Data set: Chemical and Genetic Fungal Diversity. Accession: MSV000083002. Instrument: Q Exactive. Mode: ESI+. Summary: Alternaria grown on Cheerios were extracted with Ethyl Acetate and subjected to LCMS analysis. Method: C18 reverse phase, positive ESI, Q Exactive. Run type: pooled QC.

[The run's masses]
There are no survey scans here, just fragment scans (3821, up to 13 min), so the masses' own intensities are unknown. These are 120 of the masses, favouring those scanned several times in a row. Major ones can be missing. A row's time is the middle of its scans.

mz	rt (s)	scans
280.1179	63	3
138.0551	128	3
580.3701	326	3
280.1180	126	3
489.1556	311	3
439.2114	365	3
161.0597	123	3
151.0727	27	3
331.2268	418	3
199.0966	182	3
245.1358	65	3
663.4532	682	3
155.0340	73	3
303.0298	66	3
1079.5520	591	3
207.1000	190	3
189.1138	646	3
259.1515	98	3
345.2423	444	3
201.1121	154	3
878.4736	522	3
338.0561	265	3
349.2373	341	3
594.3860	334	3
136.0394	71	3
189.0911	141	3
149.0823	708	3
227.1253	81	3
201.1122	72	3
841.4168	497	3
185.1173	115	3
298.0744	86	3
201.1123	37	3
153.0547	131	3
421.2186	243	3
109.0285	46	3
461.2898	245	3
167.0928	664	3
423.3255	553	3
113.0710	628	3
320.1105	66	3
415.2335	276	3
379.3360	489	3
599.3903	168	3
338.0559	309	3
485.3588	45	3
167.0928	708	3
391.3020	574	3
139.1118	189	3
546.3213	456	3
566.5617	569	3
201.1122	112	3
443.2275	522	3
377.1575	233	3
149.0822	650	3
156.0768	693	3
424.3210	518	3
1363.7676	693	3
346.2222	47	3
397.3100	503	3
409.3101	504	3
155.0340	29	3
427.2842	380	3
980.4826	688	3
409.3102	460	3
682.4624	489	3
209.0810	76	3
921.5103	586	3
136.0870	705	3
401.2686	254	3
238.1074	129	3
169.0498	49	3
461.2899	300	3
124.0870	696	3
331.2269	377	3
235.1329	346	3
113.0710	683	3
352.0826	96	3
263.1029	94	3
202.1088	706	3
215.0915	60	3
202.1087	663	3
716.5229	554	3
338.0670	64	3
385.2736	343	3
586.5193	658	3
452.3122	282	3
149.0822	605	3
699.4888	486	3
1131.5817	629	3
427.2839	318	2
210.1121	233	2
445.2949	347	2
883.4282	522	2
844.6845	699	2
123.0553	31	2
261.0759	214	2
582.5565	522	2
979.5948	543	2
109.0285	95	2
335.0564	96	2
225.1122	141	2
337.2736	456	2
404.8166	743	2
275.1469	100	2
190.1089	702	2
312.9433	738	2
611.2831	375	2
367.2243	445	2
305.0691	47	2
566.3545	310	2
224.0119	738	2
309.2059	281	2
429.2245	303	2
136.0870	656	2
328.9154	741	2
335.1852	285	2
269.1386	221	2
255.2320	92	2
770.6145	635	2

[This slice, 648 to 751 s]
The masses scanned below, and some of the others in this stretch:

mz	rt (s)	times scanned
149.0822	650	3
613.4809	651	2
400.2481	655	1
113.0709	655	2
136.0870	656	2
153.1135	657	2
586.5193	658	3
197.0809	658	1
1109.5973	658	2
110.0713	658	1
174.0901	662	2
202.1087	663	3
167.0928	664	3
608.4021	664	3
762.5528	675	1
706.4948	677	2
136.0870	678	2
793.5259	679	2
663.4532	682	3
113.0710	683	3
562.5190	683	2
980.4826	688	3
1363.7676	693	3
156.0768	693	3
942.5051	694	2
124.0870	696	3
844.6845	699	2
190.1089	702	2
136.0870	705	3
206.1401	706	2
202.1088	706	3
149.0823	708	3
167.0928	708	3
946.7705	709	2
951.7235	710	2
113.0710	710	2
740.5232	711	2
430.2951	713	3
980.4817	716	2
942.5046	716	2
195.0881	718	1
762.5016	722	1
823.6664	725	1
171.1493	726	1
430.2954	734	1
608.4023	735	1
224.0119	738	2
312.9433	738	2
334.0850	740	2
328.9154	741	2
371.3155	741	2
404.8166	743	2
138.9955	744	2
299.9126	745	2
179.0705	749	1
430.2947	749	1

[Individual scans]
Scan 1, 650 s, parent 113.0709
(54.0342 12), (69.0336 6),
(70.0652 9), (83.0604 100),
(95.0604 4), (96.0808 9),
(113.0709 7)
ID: Ion C5H9N2O+, likely [M+H]+ of C5H8N2O; structure open.
Assigned peaks:
  54.0342 C3H4N+ loss of C2H5NO
  69.0336 C4H5O+ loss of CH4N2
  70.0652 C4H8N+ loss of HNCO
  83.0604 C4H7N2+ loss of CH2O
  95.0604 C5H7N2+ loss of H2O
  113.0709 precursor
Ranked candidates for C5H8N2O [M+H]+:
  2H-pyrimidin-1-ylmethanol, OCN1C=CC=NC1 0.28
  other 0.72

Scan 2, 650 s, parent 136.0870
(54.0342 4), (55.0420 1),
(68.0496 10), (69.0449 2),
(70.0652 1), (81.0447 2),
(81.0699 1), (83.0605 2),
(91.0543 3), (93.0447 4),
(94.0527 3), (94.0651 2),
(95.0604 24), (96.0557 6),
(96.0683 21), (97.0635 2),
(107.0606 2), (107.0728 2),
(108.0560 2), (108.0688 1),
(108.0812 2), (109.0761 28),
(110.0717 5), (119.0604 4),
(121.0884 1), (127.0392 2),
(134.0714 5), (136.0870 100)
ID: The ion is C7H10N3+.
Assigned peaks:
  54.0342 C3H4N+ loss of C4H6N2
  68.0496 C4H6N+ loss of C3H4N2
  69.0449 C3H5N2+ loss of C4H5N
  70.0652 C4H8N+ loss of C3H2N2
  81.0447 C4H5N2+ loss of C3H5N
  81.0699 C6H9+ loss of CHN3
  83.0605 C4H7N2+ loss of C3H3N
  93.0447 C5H5N2+ loss of C2H5N
  94.0651 C6H8N+ loss of CH2N2
  95.0604 C5H7N2+ loss of C2H3N
  96.0557 C4H6N3+ loss of C3H4
  107.0606 C6H7N2+ loss of CH3N
  108.0560 C5H6N3+ loss of C2H4
  109.0761 C6H9N2+ loss of HCN
  110.0717 C5H8N3+ loss of C2H2
  119.0604 C7H7N2+ loss of NH3
  136.0870 precursor

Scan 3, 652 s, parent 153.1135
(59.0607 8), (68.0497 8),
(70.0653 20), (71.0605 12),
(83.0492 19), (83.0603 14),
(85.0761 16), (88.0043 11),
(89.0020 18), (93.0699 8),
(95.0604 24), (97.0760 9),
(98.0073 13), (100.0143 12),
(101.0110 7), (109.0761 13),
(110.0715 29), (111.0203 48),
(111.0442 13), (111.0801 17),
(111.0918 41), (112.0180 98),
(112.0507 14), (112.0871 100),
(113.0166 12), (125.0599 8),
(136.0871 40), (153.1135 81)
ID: The ion is C7H13N4+.
Assigned peaks:
  59.0607 C2H7N2+ loss of C5H6N2
  68.0497 C4H6N+ loss of C3H7N3
  70.0653 C4H8N+ loss of C3H5N3
  71.0605 C3H7N2+ loss of C4H6N2
  83.0603 C4H7N2+ loss of C3H6N2
  85.0761 C4H9N2+ loss of C3H4N2
  95.0604 C5H7N2+ loss of C2H6N2
  97.0760 C5H9N2+ loss of C2H4N2
  109.0761 C6H9N2+ loss of CH4N2
  110.0715 C5H8N3+ loss of C2H5N
  111.0918 C6H11N2+ loss of CH2N2
  112.0871 C5H10N3+ loss of C2H3N
  136.0871 C7H10N3+ loss of NH3
  153.1135 precursor

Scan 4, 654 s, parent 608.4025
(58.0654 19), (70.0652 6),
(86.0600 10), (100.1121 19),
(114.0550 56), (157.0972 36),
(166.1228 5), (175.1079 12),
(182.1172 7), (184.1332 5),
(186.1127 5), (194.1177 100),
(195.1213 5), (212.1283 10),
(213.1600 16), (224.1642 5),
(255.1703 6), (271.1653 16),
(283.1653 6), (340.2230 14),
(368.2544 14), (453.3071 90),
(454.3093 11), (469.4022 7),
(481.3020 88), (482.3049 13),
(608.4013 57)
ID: Ion C31H54N5O7+, likely [M+H]+ of C31H53N5O7; structure open. Likely class: Peptidomimetics.
Assigned peaks:
  58.0654 C3H8N+
  70.0652 C4H8N+
  86.0600 C4H8NO+
  100.1121 C6H14N+
  114.0550 C5H8NO2+
  157.0972 C7H13N2O2+
  166.1228 C10H16NO+
  175.1079 C7H15N2O3+
  182.1172 C10H16NO2+
  184.1332 C10H18NO2+
  186.1127 C9H16NO3+
  194.1177 C11H16NO2+
  212.1283 C11H18NO3+
  213.1600 C11H21N2O2+
  224.1642 C13H22NO2+
  255.1703 C13H23N2O3+
  271.1653 C13H23N2O4+
  283.1653 C14H23N2O4+
  340.2230 C17H30N3O4+
  368.2544 C19H34N3O4+
  453.3071 C23H41N4O5+
  481.3020 C24H41N4O6+
  608.4013 precursor
Ranked candidates for C31H53N5O7 [M+H]+:
  CCC(C)C1NC(=O)C2CCCN2C(=O)C(C(C)CC)OC(=O)CCNC(=O)C(C)N(C)C(=O)C(C(C)CC)N(C)C1=O 0.07
  CCC(C)C1N=C(O)C2CCCN2C(=O)C(CC(C)C)OC(=O)CCN=C(O)C(C)N(C)C(=O)C(C(C)CC)N(C)C1=O 0.06
  other 0.87

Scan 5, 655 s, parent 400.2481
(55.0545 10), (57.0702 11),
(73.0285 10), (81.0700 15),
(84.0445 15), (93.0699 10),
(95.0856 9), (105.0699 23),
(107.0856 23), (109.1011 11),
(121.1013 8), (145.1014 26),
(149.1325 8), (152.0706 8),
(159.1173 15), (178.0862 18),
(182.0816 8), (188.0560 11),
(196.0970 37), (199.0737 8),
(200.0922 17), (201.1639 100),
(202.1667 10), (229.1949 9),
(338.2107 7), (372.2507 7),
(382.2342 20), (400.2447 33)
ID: Level 3: C24H33NO4 | [M+H]+ | Altersetin or isomer | CC=CC=CC1C=CC2CC(C)CCC2C1(C)C(O)=C1C(=O)C(C(C)O)N=C1O Could also be CC=CC=CC1C=CC2CC(C)CCC2C1(C)C(=O)c1c(O)[nH]c(C(C)O)c1O. Class: Organoheterocyclic compounds / Pyrrolines.
Assigned peaks:
  81.0700 C6H9+
  84.0445 C4H6NO+
  93.0699 C7H9+
  95.0856 C7H11+
  105.0699 C8H9+
  107.0856 C8H11+
  109.1011 C8H13+
  121.1013 C9H13+
  145.1014 C11H13+
  152.0706 C8H10NO2+
  159.1173 C12H15+
  178.0862 C10H12NO2+
  182.0816 C9H12NO3+
  196.0970 C10H14NO3+
  201.1639 C15H21+
  338.2107 C22H28NO2+ loss of C2H6O2
  400.2447 precursor

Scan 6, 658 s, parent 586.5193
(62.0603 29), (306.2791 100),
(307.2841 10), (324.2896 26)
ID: Ion C38H68NO3+, likely [M+H]+ of C38H67NO3; structure open. Likely class: Fatty Acyls.
Assigned peaks:
  62.0603 C2H8NO+
  306.2791 C20H36NO+
  324.2896 C20H38NO2+
Ranked candidates for C38H67NO3 [M+H]+:
  CCCCCC=CCC=CCCCCCCCC(=O)NCCOC(=O)CCCCCCCC=CCC=CCCCCC (in silico) 0.17
  CCCCCC=CCC=CCCCCCCCC(=O)N(CCO)C(=O)CCCCCCCC=CCC=CCCCCC 0.14
  other 0.69

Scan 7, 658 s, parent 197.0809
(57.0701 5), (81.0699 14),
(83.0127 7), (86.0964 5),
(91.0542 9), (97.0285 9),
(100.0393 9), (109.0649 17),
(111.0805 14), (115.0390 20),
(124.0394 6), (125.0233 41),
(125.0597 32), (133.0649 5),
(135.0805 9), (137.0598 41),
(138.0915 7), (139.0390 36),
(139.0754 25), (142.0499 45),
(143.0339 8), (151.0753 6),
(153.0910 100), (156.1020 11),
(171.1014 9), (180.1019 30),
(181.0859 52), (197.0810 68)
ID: The ion is C10H13O4+.
Assigned peaks:
  57.0701 C4H9+
  81.0699 C6H9+
  83.0127 C4H3O2+
  91.0542 C7H7+
  97.0285 C5H5O2+
  109.0649 C7H9O+ loss of C3H4O3
  111.0805 C7H11O+ loss of C3H2O3
  115.0390 C5H7O3+ loss of C5H6O
  125.0233 C6H5O3+ loss of C4H8O
  125.0597 C7H9O2+ loss of C3H4O2
  133.0649 C9H9O+ loss of CH2O2 + H2O
  135.0805 C9H11O+ loss of CH2O3
  137.0598 C8H9O2+ loss of C2H4O2
  139.0390 C7H7O3+ loss of C3H6O
  139.0754 C8H11O2+ loss of C2H2O2
  143.0339 C6H7O4+ loss of C4H6
  151.0753 C9H11O2+ loss of CH2O2
  153.0910 C9H13O2+ loss of CO2
  197.0810 precursor

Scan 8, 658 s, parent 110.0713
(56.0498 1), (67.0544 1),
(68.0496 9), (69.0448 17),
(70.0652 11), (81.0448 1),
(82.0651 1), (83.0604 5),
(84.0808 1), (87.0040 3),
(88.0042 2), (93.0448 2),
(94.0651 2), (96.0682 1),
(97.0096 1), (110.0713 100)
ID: The ion is C5H8N3+.
Assigned peaks:
  56.0498 C3H6N+ loss of C2H2N2
  68.0496 C4H6N+ loss of CH2N2
  69.0448 C3H5N2+ loss of C2H3N
  70.0652 C4H8N+ loss of CN2
  81.0448 C4H5N2+ loss of CH3N
  83.0604 C4H7N2+ loss of HCN
  93.0448 C5H5N2+ loss of NH3
  110.0713 precursor

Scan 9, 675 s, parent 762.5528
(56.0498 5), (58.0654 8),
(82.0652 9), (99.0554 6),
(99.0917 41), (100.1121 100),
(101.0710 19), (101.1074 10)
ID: By mass alone: 101.1074 C5H13N2+, 101.0710 C4H9N2O+, 100.1121 C6H14N+, 99.0917 C5H11N2+, 99.0554 C4H7N2O+, 82.0652 C5H8N+, 58.0654 C3H8N+, 56.0498 C3H6N+.

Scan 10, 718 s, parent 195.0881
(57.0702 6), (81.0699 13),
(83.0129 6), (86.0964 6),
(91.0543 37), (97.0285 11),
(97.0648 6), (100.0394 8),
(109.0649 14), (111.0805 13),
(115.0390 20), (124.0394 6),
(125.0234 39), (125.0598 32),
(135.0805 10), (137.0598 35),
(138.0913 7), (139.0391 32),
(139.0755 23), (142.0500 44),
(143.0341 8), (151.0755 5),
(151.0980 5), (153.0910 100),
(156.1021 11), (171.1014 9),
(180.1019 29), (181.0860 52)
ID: By mass alone: 156.1021 C8H14NO2+, 151.0980 C7H11N4+, 151.0755 C9H11O2+, 142.0500 C6H8NO3+, 139.0755 C8H11O2+, 139.0391 C7H7O3+, 138.0913 C8H12NO+, 137.0598 C8H9O2+, 135.0805 C9H11O+, 125.0598 C7H9O2+, 125.0234 C6H5O3+, 124.0394 C6H6NO2+, 100.0394 C4H6NO2+, 91.0543 C7H7+, 86.0964 C5H12N+, 57.0702 C4H9+. Often a marker: 91.0543 (benzyl or tropylium); isomers are possible.

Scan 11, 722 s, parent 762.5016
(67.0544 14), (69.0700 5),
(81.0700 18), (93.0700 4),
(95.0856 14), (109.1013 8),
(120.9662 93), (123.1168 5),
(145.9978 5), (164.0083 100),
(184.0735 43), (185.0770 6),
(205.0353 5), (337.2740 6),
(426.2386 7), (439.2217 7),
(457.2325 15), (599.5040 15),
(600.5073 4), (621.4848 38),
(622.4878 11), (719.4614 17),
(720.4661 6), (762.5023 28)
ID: The ion is C41H74NNaO8P+. Likely class: Glycerophospholipids.
Assigned peaks:
  67.0544 C5H7+
  69.0700 C5H9+
  81.0700 C6H9+
  93.0700 C7H9+
  95.0856 C7H11+
  109.1013 C8H13+
  123.1168 C9H15+
  145.9978 C2H6NNaO3P+
  164.0083 C2H8NNaO4P+
  337.2740 C21H37O3+
  426.2386 C20H38NNaO5P+
  439.2217 C21H37NaO6P+
  457.2325 C21H39NaO7P+
  599.5040 C39H67O4+
  621.4848 C39H66NaO4+
  719.4614 C39H69NaO8P+ loss of C2H5N
  762.5023 precursor

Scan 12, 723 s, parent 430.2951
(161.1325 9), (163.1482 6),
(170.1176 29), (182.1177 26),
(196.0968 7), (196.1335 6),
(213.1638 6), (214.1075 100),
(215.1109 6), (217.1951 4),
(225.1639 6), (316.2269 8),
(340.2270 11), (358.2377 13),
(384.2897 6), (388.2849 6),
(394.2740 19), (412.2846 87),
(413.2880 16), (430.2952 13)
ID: [M+H]+ of C26H39NO4; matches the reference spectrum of CCC(C)c1c(O)c(C(=O)C2C3C(C)CC(C)CC3C=CC2C2(C)OC2C)c(O)n1C.
Assigned peaks:
  161.1325 C12H17+
  163.1482 C12H19+
  170.1176 C9H16NO2+
  182.1177 C10H16NO2+
  196.0968 C10H14NO3+
  196.1335 C11H18NO2+
  213.1638 C16H21+
  214.1075 C10H16NO4+
  217.1951 C16H25+
  225.1639 C17H21+
  316.2269 C20H30NO2+
  340.2270 C22H30NO2+ loss of C4H10O2
  358.2377 C22H32NO3+ loss of C4H8O
  384.2897 C25H38NO2+ loss of CH2O2
  388.2849 C24H38NO3+ loss of C2H2O
  394.2740 C26H36NO2+ loss of 2 H2O
  412.2846 C26H38NO3+ loss of H2O
  430.2952 precursor

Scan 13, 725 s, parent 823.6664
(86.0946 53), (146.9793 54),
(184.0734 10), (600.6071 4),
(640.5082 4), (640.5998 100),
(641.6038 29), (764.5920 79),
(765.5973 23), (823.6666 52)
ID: Lipid SM 41:1;O2 (C46H93N2O6P, [M+Na]+); chains and positions are not fixed.
Assigned peaks:
  640.5082 C37H71NO5P+
  640.5998 C41H79NNaO2+
  764.5920 C43H84NNaO6P+ loss of C3H9N
  823.6666 precursor

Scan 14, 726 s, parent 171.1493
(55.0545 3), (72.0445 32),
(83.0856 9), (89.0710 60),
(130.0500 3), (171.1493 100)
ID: Ion C9H19N2O+, likely [M+H]+ of C9H18N2O; structure open.
Assigned peaks:
  55.0545 C4H7+
  72.0445 C3H6NO+ loss of C6H13N
  83.0856 C6H11+ loss of C3H8N2O
  89.0710 C3H9N2O+ loss of C6H10
  171.1493 precursor
Ranked candidates for C9H18N2O [M+H]+:
  3-Cyclohexyl-1,1-dimethylurea, CN(C)C(=O)NC1CCCCC1 0.14
  other 0.86

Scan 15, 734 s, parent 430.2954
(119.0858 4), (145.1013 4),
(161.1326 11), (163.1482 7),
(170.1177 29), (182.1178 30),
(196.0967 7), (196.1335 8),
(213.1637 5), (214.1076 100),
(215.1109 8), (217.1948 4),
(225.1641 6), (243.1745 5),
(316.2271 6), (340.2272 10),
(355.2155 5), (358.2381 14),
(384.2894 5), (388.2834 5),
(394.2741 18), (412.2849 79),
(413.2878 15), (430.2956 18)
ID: C26H39NO4, [M+H]+, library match (level 2). SMILES C1=CC2CC(C)CC(C)C2C(C(=O)c2c(O)c(C(C)CC)n(C)c2O)C1C1(C)OC1C.
Assigned peaks:
  119.0858 C9H11+
  145.1013 C11H13+
  161.1326 C12H17+
  163.1482 C12H19+
  170.1177 C9H16NO2+
  182.1178 C10H16NO2+
  196.0967 C10H14NO3+
  196.1335 C11H18NO2+
  213.1637 C16H21+
  214.1076 C10H16NO4+
  217.1948 C16H25+
  225.1641 C17H21+
  243.1745 C17H23O+
  316.2271 C20H30NO2+
  340.2272 C22H30NO2+ loss of C4H10O2
  358.2381 C22H32NO3+ loss of C4H8O
  384.2894 C25H38NO2+ loss of CH2O2
  388.2834 C24H38NO3+ loss of C2H2O
  394.2741 C26H36NO2+ loss of 2 H2O
  412.2849 C26H38NO3+ loss of H2O
  430.2956 precursor

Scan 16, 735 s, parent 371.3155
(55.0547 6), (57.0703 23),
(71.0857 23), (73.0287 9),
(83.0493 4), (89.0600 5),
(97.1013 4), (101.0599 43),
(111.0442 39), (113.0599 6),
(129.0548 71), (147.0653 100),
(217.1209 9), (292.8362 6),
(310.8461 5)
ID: Formula C22H42O4, ion [M+H]+. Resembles Di(2-ethylhexyl) adipate (O(CC(CC)CCCC)C(=O)CCCCC(=O)OCC(CC)CCCC) but not peak for peak; possibly an isomer. Belongs to Lipids and lipid-like molecules / Fatty Acyls.
Assigned peaks:
  55.0547 C4H7+
  57.0703 C4H9+
  71.0857 C5H11+
  101.0599 C5H9O2+
  111.0442 C6H7O2+
  129.0548 C6H9O3+
  147.0653 C6H11O4+

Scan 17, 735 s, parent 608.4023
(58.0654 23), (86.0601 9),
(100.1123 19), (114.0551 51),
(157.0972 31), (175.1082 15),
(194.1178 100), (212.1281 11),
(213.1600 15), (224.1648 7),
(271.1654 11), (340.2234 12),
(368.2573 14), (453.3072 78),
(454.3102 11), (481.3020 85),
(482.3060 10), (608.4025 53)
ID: Ion C31H54N5O7+, likely [M+H]+ of C31H53N5O7; structure open. Likely class: Peptidomimetics.
Assigned peaks:
  58.0654 C3H8N+
  86.0601 C4H8NO+
  100.1123 C6H14N+
  114.0551 C5H8NO2+
  157.0972 C7H13N2O2+
  175.1082 C7H15N2O3+
  194.1178 C11H16NO2+
  212.1281 C11H18NO3+
  213.1600 C11H21N2O2+
  224.1648 C13H22NO2+
  271.1654 C13H23N2O4+
  340.2234 C17H30N3O4+
  453.3072 C23H41N4O5+
  481.3020 C24H41N4O6+
  608.4025 precursor
Ranked candidates for C31H53N5O7 [M+H]+:
  CCC(C)C1NC(=O)C2CCCN2C(=O)C(C(C)CC)OC(=O)CCNC(=O)C(C)N(C)C(=O)C(C(C)CC)N(C)C1=O 0.07
  CCC(C)C1N=C(O)C2CCCN2C(=O)C(CC(C)C)OC(=O)CCN=C(O)C(C)N(C)C(=O)C(C(C)CC)N(C)C1=O 0.06
  other 0.87

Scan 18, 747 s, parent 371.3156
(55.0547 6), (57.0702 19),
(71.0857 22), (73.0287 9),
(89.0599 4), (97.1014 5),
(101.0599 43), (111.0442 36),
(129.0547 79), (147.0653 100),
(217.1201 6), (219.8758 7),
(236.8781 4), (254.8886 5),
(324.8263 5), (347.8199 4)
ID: Level 3: C22H42O4 | [M+H]+ | Di(2-ethylhexyl) adipate or isomer | CCCCC(CC)COC(=O)CCCCC(=O)OCC(CC)CCCC. (Lipids and lipid-like molecules / Fatty Acyls).
Assigned peaks:
  55.0547 C4H7+
  57.0702 C4H9+
  71.0857 C5H11+
  101.0599 C5H9O2+
  111.0442 C6H7O2+
  129.0547 C6H9O3+
  147.0653 C6H11O4+

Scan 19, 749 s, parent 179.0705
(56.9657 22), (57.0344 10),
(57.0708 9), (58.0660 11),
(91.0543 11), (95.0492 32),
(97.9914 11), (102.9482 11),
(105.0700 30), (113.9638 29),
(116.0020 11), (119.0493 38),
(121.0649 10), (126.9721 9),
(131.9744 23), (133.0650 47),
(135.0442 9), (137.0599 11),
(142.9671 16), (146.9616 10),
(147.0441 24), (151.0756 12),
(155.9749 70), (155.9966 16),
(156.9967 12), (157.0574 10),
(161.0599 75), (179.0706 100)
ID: The ion is C10H11O3+.
Assigned peaks:
  57.0344 C3H5O+
  91.0543 C7H7+ loss of C3H4O3
  95.0492 C6H7O+ loss of C4H4O2
  105.0700 C8H9+ loss of C2H2O3
  119.0493 C8H7O+ loss of C2H4O2
  121.0649 C8H9O+ loss of C2H2O2
  133.0650 C9H9O+ loss of CH2O2
  135.0442 C8H7O2+ loss of C2H4O
  137.0599 C8H9O2+ loss of C2H2O
  147.0441 C9H7O2+ loss of CH4O
  151.0756 C9H11O2+ loss of CO
  161.0599 C10H9O2+ loss of H2O
  179.0706 precursor
Ranked candidates for C10H10O3 [M+H]+:
  Coniferyl aldehyde, COc1cc(C=CC=O)ccc1O 0.26
  3-(3-hydroxy-4-methoxyphenyl)prop-2-enal, COc1ccc(C=CC=O)cc1O 0.08
  3-(3-hydroxy-2-methoxyphenyl)prop-2-enal, COc1c(O)cccc1C=CC=O 0.07
  other 0.59

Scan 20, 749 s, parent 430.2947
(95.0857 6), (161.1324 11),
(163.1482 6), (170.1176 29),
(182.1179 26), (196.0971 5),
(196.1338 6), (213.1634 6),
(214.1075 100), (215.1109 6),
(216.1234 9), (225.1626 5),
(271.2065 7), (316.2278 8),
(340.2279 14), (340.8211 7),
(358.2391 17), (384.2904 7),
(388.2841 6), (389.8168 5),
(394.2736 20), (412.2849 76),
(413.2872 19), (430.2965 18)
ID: Level 2: C26H39NO4 | [M+H]+ | CCC(C)c1c(O)c(C(=O)C2C3C(C)CC(C)CC3C=CC2C2(C)OC2C)c(O)n1C.
Assigned peaks:
  95.0857 C7H11+
  161.1324 C12H17+
  163.1482 C12H19+
  170.1176 C9H16NO2+
  182.1179 C10H16NO2+
  196.0971 C10H14NO3+
  196.1338 C11H18NO2+
  213.1634 C16H21+
  214.1075 C10H16NO4+
  316.2278 C20H30NO2+
  340.2279 C22H30NO2+ loss of C4H10O2
  358.2391 C22H32NO3+ loss of C4H8O
  384.2904 C25H38NO2+ loss of CH2O2
  388.2841 C24H38NO3+ loss of C2H2O
  394.2736 C26H36NO2+ loss of 2 H2O
  412.2849 C26H38NO3+ loss of H2O
  430.2965 precursor

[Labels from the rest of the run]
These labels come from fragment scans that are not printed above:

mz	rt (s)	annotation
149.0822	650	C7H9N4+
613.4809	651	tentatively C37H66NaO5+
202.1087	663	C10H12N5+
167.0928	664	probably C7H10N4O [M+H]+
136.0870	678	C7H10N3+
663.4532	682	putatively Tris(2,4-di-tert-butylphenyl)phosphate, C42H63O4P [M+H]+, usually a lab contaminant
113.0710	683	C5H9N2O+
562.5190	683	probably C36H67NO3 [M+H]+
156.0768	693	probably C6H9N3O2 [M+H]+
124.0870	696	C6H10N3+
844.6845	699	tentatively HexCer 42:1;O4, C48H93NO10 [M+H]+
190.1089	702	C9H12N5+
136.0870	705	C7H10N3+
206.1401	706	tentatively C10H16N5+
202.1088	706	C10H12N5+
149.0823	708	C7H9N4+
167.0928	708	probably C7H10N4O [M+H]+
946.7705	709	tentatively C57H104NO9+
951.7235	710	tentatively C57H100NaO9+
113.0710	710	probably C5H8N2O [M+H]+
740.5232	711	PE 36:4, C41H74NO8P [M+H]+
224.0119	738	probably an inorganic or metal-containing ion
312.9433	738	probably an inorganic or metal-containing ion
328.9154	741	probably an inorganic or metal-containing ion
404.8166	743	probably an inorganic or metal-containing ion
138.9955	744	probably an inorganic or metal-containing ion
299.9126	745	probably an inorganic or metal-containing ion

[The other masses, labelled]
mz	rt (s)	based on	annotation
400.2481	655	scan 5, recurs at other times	tentatively Altersetin or an isomer, C24H33NO4 [M+H]+ (perhaps background, or a peak's tail)
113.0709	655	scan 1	probably C5H8N2O [M+H]+
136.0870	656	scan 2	C7H10N3+
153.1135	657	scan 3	C7H13N4+
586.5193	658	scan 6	probably C38H67NO3 [M+H]+
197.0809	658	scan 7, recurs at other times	C10H13O4+ (perhaps background, or a peak's tail)
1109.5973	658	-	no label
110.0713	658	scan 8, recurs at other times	C5H8N3+ (perhaps background, or a peak's tail)
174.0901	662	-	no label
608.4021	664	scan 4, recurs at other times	probably C31H53N5O7 [M+H]+ (perhaps background, or a peak's tail)
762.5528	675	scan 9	no label
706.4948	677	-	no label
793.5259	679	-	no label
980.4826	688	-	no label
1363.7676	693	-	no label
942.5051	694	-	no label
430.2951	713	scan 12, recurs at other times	putatively CCC(C)c1c(O)c(C(=O)C2C3C(C)CC(C)CC3C=CC2C2(C)OC2C)c(O)n1C, C26H39NO4 [M+H]+ (perhaps background, or a peak's tail)
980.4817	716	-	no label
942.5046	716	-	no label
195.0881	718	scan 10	no label
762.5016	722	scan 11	C41H74NNaO8P+
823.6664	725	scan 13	SM 41:1;O2, C46H93N2O6P [M+Na]+
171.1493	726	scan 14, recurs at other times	probably C9H18N2O [M+H]+ (perhaps background, or a peak's tail)
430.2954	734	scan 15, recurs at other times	putatively CCC(C)c1c(O)c(C(=O)C2C3C(C)CC(C)CC3C=CC2C2(C)OC2C)c(O)n1C, C26H39NO4 [M+H]+ (perhaps background, or a peak's tail)
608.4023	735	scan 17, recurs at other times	probably C31H53N5O7 [M+H]+ (perhaps background, or a peak's tail)
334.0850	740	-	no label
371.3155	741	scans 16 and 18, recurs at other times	tentatively Di(2-ethylhexyl) adipate or an isomer, C22H42O4 [M+H]+, usually a lab contaminant (perhaps background, or a peak's tail)
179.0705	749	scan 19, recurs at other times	C10H11O3+ (perhaps background, or a peak's tail)
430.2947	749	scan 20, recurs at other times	putatively CCC(C)c1c(O)c(C(=O)C2C3C(C)CC(C)CC3C=CC2C2(C)OC2C)c(O)n1C, C26H39NO4 [M+H]+ (perhaps background, or a peak's tail)